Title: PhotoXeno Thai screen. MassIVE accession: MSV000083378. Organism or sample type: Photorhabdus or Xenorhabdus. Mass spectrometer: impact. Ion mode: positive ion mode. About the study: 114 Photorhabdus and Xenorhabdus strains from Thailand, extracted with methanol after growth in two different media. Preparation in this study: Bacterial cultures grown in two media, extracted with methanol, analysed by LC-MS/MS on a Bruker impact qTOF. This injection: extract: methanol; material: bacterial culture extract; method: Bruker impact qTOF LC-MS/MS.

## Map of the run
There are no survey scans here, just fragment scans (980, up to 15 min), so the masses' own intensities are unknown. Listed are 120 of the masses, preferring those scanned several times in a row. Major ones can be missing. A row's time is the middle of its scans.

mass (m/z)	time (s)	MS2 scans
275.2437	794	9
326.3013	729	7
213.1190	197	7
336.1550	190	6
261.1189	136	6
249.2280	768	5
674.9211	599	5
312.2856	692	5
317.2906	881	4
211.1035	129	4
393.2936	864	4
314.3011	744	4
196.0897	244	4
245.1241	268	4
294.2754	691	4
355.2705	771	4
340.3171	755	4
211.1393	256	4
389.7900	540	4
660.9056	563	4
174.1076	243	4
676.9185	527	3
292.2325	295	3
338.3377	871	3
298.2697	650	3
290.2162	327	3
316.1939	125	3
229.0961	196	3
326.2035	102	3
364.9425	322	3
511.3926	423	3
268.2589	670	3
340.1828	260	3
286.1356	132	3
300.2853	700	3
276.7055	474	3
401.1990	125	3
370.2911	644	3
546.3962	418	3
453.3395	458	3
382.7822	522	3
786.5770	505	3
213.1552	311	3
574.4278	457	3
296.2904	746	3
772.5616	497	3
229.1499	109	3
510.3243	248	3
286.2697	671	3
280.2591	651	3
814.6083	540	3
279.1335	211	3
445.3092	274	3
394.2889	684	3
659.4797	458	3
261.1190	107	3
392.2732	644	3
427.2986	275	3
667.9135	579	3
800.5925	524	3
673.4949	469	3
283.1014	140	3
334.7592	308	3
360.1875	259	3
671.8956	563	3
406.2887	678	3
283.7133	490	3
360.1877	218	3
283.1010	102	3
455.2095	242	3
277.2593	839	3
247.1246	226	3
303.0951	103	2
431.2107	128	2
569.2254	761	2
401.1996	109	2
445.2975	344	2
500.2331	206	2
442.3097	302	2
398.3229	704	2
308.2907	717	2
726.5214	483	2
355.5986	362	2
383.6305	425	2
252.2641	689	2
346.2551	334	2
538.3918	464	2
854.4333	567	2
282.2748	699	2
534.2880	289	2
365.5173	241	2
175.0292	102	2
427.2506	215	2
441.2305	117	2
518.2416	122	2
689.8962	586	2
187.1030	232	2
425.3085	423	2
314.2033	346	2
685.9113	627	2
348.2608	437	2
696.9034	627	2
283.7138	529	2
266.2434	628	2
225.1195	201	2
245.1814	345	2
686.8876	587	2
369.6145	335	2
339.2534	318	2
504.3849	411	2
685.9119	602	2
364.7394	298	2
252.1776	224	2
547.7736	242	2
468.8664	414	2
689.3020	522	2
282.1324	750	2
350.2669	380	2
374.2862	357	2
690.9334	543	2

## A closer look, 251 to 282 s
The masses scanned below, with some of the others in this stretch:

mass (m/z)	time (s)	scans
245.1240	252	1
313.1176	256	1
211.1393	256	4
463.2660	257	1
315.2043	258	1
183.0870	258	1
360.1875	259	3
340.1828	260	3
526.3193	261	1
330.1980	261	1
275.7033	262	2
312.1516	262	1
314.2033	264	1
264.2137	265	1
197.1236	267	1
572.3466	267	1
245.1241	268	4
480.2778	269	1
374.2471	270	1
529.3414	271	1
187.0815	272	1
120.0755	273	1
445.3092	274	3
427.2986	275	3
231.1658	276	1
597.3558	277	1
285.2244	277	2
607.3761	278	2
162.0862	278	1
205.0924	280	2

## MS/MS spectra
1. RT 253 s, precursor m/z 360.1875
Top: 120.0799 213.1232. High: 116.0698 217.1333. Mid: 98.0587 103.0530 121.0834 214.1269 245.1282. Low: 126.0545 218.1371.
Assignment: Likely Phe-Pro-Pro, NC(Cc1ccccc1)C(=O)N1CCCC1C(=O)N1CCCC1C(=O)O or a close isomer (C19H25N3O4, [M+H]+). (p = 0.76). Likely class: Polypeptides.
Peak assignments:
  98.0587 C5H8NO+
  103.0530 C8H7+
  116.0698 C5H10NO2+
  120.0799 C8H10N+
  213.1232 C10H17N2O3+
  217.1333 C13H17N2O+
  245.1282 C14H17N2O2+

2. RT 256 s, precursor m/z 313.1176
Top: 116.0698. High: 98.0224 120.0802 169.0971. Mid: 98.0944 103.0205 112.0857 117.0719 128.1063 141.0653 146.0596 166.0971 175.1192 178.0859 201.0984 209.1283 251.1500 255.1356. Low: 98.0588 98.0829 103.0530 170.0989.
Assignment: Best ion formula, uncertain: C14H21N2O4S+. This scan alone may not settle the call. (p = 0.73).
Peak assignments:
  98.0224 C4H4NO2+
  98.0944 C6H12N+
  103.0205 C4H7OS+
  116.0698 C5H10NO2+
  120.0802 C8H10N+
  128.1063 C7H14NO+
  141.0653 C6H9N2O2+
  146.0596 C9H8NO+
  169.0971 C8H13N2O2+
  178.0859 C10H12NO2+

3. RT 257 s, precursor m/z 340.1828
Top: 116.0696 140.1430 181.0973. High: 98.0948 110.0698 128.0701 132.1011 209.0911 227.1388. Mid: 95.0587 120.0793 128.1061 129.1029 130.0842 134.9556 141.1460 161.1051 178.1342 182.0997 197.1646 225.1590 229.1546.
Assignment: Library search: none. Candidate ion formulas, none certain: C16H26N3O5+ 0.09. Fragments with one fitting formula: 140.1430 C9H18N+, 116.0696 C5H10NO2+, 98.0948 C6H12N+.

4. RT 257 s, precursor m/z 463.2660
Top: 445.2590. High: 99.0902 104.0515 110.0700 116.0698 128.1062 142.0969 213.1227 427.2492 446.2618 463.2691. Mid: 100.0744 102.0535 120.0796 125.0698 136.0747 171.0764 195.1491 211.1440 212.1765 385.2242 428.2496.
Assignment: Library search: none. Candidate ion formulas, none certain: C27H35N4O3+ 0.29; C19H39N6O5S+ 0.12. Mass differences fit H2O to 445.2590, 2 H2O to 427.2492. Fragments with one fitting formula: 116.0698 C5H10NO2+, 102.0535 C4H8NO2+, 99.0902 C5H11N2+.

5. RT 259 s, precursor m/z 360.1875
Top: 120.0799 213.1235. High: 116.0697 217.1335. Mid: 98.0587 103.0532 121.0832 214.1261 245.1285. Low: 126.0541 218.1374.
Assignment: Likely Phe-Pro-Pro, NC(Cc1ccccc1)C(=O)N1CCCC1C(=O)N1CCCC1C(=O)O or a close isomer (C19H25N3O4, [M+H]+). (p = 0.76). Likely class: Polypeptides.
Peak assignments:
  98.0587 C5H8NO+
  103.0532 C8H7+
  116.0697 C5H10NO2+
  120.0799 C8H10N+
  213.1235 C10H17N2O3+
  217.1335 C13H17N2O+
  245.1285 C14H17N2O2+

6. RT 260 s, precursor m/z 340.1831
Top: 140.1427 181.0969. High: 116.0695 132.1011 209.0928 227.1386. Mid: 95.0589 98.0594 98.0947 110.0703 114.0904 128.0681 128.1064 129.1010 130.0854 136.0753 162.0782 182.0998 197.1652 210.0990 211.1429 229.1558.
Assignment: Ion C16H26N3O5+, likely [M+H]+ of C16H25N3O5; structure open. This scan alone may not settle the call. (p = 0.81).
Peak assignments:
  95.0589 C5H7N2+
  98.0594 C5H8NO+
  98.0947 C6H12N+
  110.0703 C5H8N3+
  114.0904 C6H12NO+
  116.0695 C5H10NO2+
  128.0681 C6H10NO2+
  128.1064 C7H14NO+
  130.0854 C6H12NO2+
  132.1011 C6H14NO2+
  136.0753 C8H10NO+
  140.1427 C9H18N+
  181.0969 C9H13N2O2+
  197.1652 C11H21N2O+
  211.1429 C11H19N2O2+
  227.1386 C11H19N2O3+

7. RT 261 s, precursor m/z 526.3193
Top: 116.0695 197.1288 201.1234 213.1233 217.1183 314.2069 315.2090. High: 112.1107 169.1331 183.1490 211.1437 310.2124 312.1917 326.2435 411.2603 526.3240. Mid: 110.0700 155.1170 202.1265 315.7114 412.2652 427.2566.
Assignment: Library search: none. No formula scored well. Fragments with one fitting formula: 116.0695 C5H10NO2+, 112.1107 C7H14N+.

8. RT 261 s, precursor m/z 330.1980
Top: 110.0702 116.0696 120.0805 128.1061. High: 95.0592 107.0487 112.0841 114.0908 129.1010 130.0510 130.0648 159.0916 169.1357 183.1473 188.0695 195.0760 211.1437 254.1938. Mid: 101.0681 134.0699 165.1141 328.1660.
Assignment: Best ion formula, uncertain: C15H28N3O5+. This scan alone may not settle the call. (p = 0.72).
Peak assignments:
  95.0592 C5H7N2+
  107.0487 C7H7O+
  110.0702 C5H8N3+
  114.0908 C6H12NO+
  116.0696 C5H10NO2+
  120.0805 C8H10N+
  128.1061 C7H14NO+
  130.0648 C9H8N+
  134.0699 C7H8N3+
  159.0916 C10H11N2+
  183.1473 C10H19N2O+
  211.1437 C11H19N2O2+

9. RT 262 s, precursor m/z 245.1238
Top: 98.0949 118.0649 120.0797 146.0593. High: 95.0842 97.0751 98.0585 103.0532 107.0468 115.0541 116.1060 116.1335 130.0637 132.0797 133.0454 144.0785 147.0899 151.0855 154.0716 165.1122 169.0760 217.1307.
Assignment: Ion C14H17N2O2+, likely [M+H]+ of C14H16N2O2; structure open. This scan alone may not settle the call. (p = 0.72).
Peak assignments:
  95.0842 C7H11+
  97.0751 C5H9N2+
  98.0585 C5H8NO+
  98.0949 C6H12N+
  103.0532 C8H7+
  107.0468 C7H7O+
  115.0541 C9H7+
  118.0649 C8H8N+
  120.0797 C8H10N+
  130.0637 C9H8N+
  132.0797 C9H10N+
  144.0785 C10H10N+
  146.0593 C9H8NO+ loss of C5H9NO
  147.0899 C9H11N2+ loss of C5H6O2
  151.0855 C8H11N2O+ loss of C6H6O
  169.0760 C11H9N2+ loss of C3H8O2
  217.1307 C13H17N2O+ loss of CO

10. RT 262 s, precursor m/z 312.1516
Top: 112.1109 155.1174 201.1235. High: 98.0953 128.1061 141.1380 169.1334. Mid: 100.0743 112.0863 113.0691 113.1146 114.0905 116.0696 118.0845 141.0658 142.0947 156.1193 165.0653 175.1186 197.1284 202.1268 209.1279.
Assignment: Best ion formula, uncertain: C14H22N3O5+. This scan alone may not settle the call. (p = 0.50).
Peak assignments:
  98.0953 C6H12N+
  100.0743 C5H10NO+
  112.0863 C5H10N3+
  112.1109 C7H14N+
  113.0691 C5H9N2O+
  114.0905 C6H12NO+
  116.0696 C5H10NO2+
  118.0845 C5H12NO2+
  128.1061 C7H14NO+
  141.0658 C6H9N2O2+
  141.1380 C8H17N2+
  155.1174 C8H15N2O+
  165.0653 C8H9N2O2+
  169.1334 C9H17N2O+
  197.1284 C10H17N2O2+
  201.1235 C9H17N2O3+
  209.1279 C11H17N2O2+

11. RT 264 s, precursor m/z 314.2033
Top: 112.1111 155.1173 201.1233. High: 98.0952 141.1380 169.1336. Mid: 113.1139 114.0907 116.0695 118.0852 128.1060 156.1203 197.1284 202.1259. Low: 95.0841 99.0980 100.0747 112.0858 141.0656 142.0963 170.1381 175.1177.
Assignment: Ion C15H28N3O4+, likely [M+H]+ of C15H27N3O4; structure open. (p = 0.71).
Peak assignments:
  98.0952 C6H12N+
  112.1111 C7H14N+
  114.0907 C6H12NO+
  116.0695 C5H10NO2+
  118.0852 C5H12NO2+
  128.1060 C7H14NO+
  141.1380 C8H17N2+
  155.1173 C8H15N2O+
  169.1336 C9H17N2O+
  197.1284 C10H17N2O2+
  201.1233 C9H17N2O3+

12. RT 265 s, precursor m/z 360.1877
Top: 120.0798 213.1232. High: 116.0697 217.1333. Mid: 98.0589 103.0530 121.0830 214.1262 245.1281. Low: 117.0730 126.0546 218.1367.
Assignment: Likely Phe-Pro-Pro, NC(Cc1ccccc1)C(=O)N1CCCC1C(=O)N1CCCC1C(=O)O or a close isomer (C19H25N3O4, [M+H]+). (p = 0.76).
Peak assignments:
  98.0589 C5H8NO+
  103.0530 C8H7+
  116.0697 C5H10NO2+
  120.0798 C8H10N+
  213.1232 C10H17N2O3+
  217.1333 C13H17N2O+
  245.1281 C14H17N2O2+

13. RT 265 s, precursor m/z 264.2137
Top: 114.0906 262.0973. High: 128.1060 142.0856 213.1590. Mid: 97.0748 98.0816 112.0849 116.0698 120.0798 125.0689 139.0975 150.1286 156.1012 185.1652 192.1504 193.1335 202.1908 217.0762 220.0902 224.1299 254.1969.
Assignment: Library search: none. No formula scored well.

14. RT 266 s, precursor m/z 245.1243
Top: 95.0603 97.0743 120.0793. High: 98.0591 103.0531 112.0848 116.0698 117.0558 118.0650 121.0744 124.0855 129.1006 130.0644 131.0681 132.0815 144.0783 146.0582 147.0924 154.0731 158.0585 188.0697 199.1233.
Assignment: Best ion formula, uncertain: C14H17N2O2+. This scan alone may not settle the call. (p = 0.79).
Peak assignments:
  95.0603 C5H7N2+
  97.0743 C5H9N2+
  98.0591 C5H8NO+
  103.0531 C8H7+
  116.0698 C5H10NO2+
  118.0650 C8H8N+
  120.0793 C8H10N+
  121.0744 C7H9N2+
  130.0644 C9H8N+
  132.0815 C9H10N+
  144.0783 C10H10N+
  146.0582 C9H8NO+ loss of C5H9NO
  147.0924 C9H11N2+ loss of C5H6O2
  158.0585 C10H8NO+ loss of C4H9NO
  188.0697 C11H10NO2+ loss of C3H7N
  199.1233 C13H15N2+ loss of CH2O2

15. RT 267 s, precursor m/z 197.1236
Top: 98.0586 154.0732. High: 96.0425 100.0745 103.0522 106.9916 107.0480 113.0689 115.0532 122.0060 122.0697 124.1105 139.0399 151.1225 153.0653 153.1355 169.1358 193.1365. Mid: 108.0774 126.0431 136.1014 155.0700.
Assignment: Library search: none. No formula scored well. Mass differences fit CO2 to 153.1355.

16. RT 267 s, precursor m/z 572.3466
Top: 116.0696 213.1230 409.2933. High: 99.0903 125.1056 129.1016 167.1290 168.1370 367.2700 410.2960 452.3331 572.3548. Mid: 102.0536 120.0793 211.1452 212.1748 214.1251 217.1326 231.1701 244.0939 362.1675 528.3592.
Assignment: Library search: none. No formula scored well. Mass differences fit CO2 to 528.3592. Fragments with one fitting formula: 116.0696 C5H10NO2+, 102.0536 C4H8NO2+, 99.0903 C5H11N2+.

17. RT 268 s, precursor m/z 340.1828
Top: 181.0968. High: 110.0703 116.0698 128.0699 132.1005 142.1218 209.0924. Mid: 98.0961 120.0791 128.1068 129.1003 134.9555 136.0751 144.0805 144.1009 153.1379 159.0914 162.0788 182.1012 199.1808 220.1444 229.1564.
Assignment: Best ion formula, uncertain: C16H26N3O5+. This scan alone may not settle the call. (p = 0.68).
Peak assignments:
  98.0961 C6H12N+
  110.0703 C5H8N3+
  116.0698 C5H10NO2+
  120.0791 C8H10N+
  128.0699 C6H10NO2+
  128.1068 C7H14NO+
  132.1005 C6H14NO2+
  136.0751 C8H10NO+
  142.1218 C8H16NO+
  144.0805 C10H10N+
  144.1009 C7H14NO2+
  153.1379 C9H17N2+
  159.0914 C10H11N2+
  181.0968 C9H13N2O2+
  199.1808 C11H23N2O+
  220.1444 C12H18N3O+

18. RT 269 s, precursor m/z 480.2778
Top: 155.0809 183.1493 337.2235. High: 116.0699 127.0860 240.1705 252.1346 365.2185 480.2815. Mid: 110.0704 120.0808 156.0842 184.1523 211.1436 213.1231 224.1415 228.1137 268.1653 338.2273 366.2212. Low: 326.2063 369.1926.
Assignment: Tentatively CCC(C)C(NC(=O)C1CCCN1C(=O)CNC(=O)C1CCCN1)C(=O)N1CCCC1C(=O)O or a related isomer (C23H37N5O6, [M+H]+). (p = 0.55).
Peak assignments:
  110.0704 C5H8N3+
  116.0699 C5H10NO2+
  120.0808 C8H10N+
  127.0860 C6H11N2O+
  155.0809 C7H11N2O2+
  183.1493 C10H19N2O+
  211.1436 C11H19N2O2+
  213.1231 C10H17N2O3+
  224.1415 C16H18N+
  228.1137 C13H14N3O+
  365.2185 C18H29N4O4+
  480.2815 precursor

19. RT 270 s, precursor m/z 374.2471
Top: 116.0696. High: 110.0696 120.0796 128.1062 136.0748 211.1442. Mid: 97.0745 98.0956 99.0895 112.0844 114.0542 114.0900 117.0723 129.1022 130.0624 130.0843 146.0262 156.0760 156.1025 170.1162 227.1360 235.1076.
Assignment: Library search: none. No formula scored well. Fragments with one fitting formula: 116.0696 C5H10NO2+, 99.0895 C5H11N2+, 98.0956 C6H12N+.

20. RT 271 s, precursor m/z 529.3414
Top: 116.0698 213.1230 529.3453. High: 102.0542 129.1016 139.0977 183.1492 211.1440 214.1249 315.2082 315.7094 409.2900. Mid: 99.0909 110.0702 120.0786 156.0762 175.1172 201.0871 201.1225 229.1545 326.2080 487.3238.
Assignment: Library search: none. No formula scored well. Fragments with one fitting formula: 116.0698 C5H10NO2+, 102.0542 C4H8NO2+, 99.0909 C5H11N2+.

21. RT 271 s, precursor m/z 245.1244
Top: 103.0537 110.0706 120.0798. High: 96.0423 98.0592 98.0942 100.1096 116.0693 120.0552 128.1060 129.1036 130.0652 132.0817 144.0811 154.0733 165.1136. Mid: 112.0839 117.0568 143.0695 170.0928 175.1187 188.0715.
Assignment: Best ion formula, uncertain: C14H17N2O2+. This scan alone may not settle the call. (p = 0.79).
Peak assignments:
  96.0423 C5H6NO+
  98.0592 C5H8NO+
  98.0942 C6H12N+
  103.0537 C8H7+
  116.0693 C5H10NO2+
  120.0798 C8H10N+
  130.0652 C9H8N+
  132.0817 C9H10N+
  144.0811 C10H10N+
  188.0715 C11H10NO2+ loss of C3H7N

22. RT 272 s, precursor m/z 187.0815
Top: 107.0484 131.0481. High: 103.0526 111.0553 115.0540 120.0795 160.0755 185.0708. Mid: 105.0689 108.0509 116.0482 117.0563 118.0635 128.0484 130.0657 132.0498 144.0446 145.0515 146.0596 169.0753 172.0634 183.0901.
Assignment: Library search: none. No formula scored well. Fragments with one fitting formula: 111.0553 C5H7N2O+.

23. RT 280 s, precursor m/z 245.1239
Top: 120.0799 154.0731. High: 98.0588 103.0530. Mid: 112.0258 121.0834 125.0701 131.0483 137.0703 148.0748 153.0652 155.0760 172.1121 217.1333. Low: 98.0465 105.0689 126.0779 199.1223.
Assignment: Likely cyclo(L-Phe-D-Pro), O=C1NC(Cc2ccccc2)C(=O)N2CCCC12 or a close isomer (C14H16N2O2, [M+H]+). (p = 0.84).
Peak assignments:
  98.0588 C5H8NO+
  103.0530 C8H7+
  120.0799 C8H10N+
  125.0701 C6H9N2O+
  131.0483 C9H7O+
  137.0703 C7H9N2O+
  148.0748 C9H10NO+ loss of C5H7NO
  153.0652 C7H9N2O2+ loss of C7H8
  172.1121 C12H14N+ loss of C2H3NO2
  217.1333 C13H17N2O+ loss of CO

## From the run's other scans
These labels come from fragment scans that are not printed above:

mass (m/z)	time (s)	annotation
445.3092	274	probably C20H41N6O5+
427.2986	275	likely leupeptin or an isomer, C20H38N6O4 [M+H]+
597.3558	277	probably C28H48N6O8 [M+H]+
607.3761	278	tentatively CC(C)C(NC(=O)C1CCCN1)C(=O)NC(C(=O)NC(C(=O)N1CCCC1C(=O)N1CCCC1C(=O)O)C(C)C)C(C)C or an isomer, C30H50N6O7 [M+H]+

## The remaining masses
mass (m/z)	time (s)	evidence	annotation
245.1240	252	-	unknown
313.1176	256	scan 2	tentatively C14H21N2O4S+
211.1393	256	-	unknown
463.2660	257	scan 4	unknown
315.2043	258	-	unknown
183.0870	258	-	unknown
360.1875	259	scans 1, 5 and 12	likely Phe-Pro-Pro or an isomer, C19H25N3O4 [M+H]+
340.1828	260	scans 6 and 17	probably C16H25N3O5 [M+H]+
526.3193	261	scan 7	unknown
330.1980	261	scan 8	tentatively C15H28N3O5+
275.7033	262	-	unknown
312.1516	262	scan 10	tentatively C14H22N3O5+
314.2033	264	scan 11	probably C15H27N3O4 [M+H]+
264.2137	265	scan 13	unknown
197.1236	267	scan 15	unknown
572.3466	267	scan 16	unknown
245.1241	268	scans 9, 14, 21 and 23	likely cyclo(L-Phe-D-Pro) or an isomer, C14H16N2O2 [M+H]+
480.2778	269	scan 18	tentatively CCC(C)C(NC(=O)C1CCCN1C(=O)CNC(=O)C1CCCN1)C(=O)N1CCCC1C(=O)O or an isomer, C23H37N5O6 [M+H]+
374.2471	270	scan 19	unknown
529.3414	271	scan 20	unknown
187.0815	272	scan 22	unknown
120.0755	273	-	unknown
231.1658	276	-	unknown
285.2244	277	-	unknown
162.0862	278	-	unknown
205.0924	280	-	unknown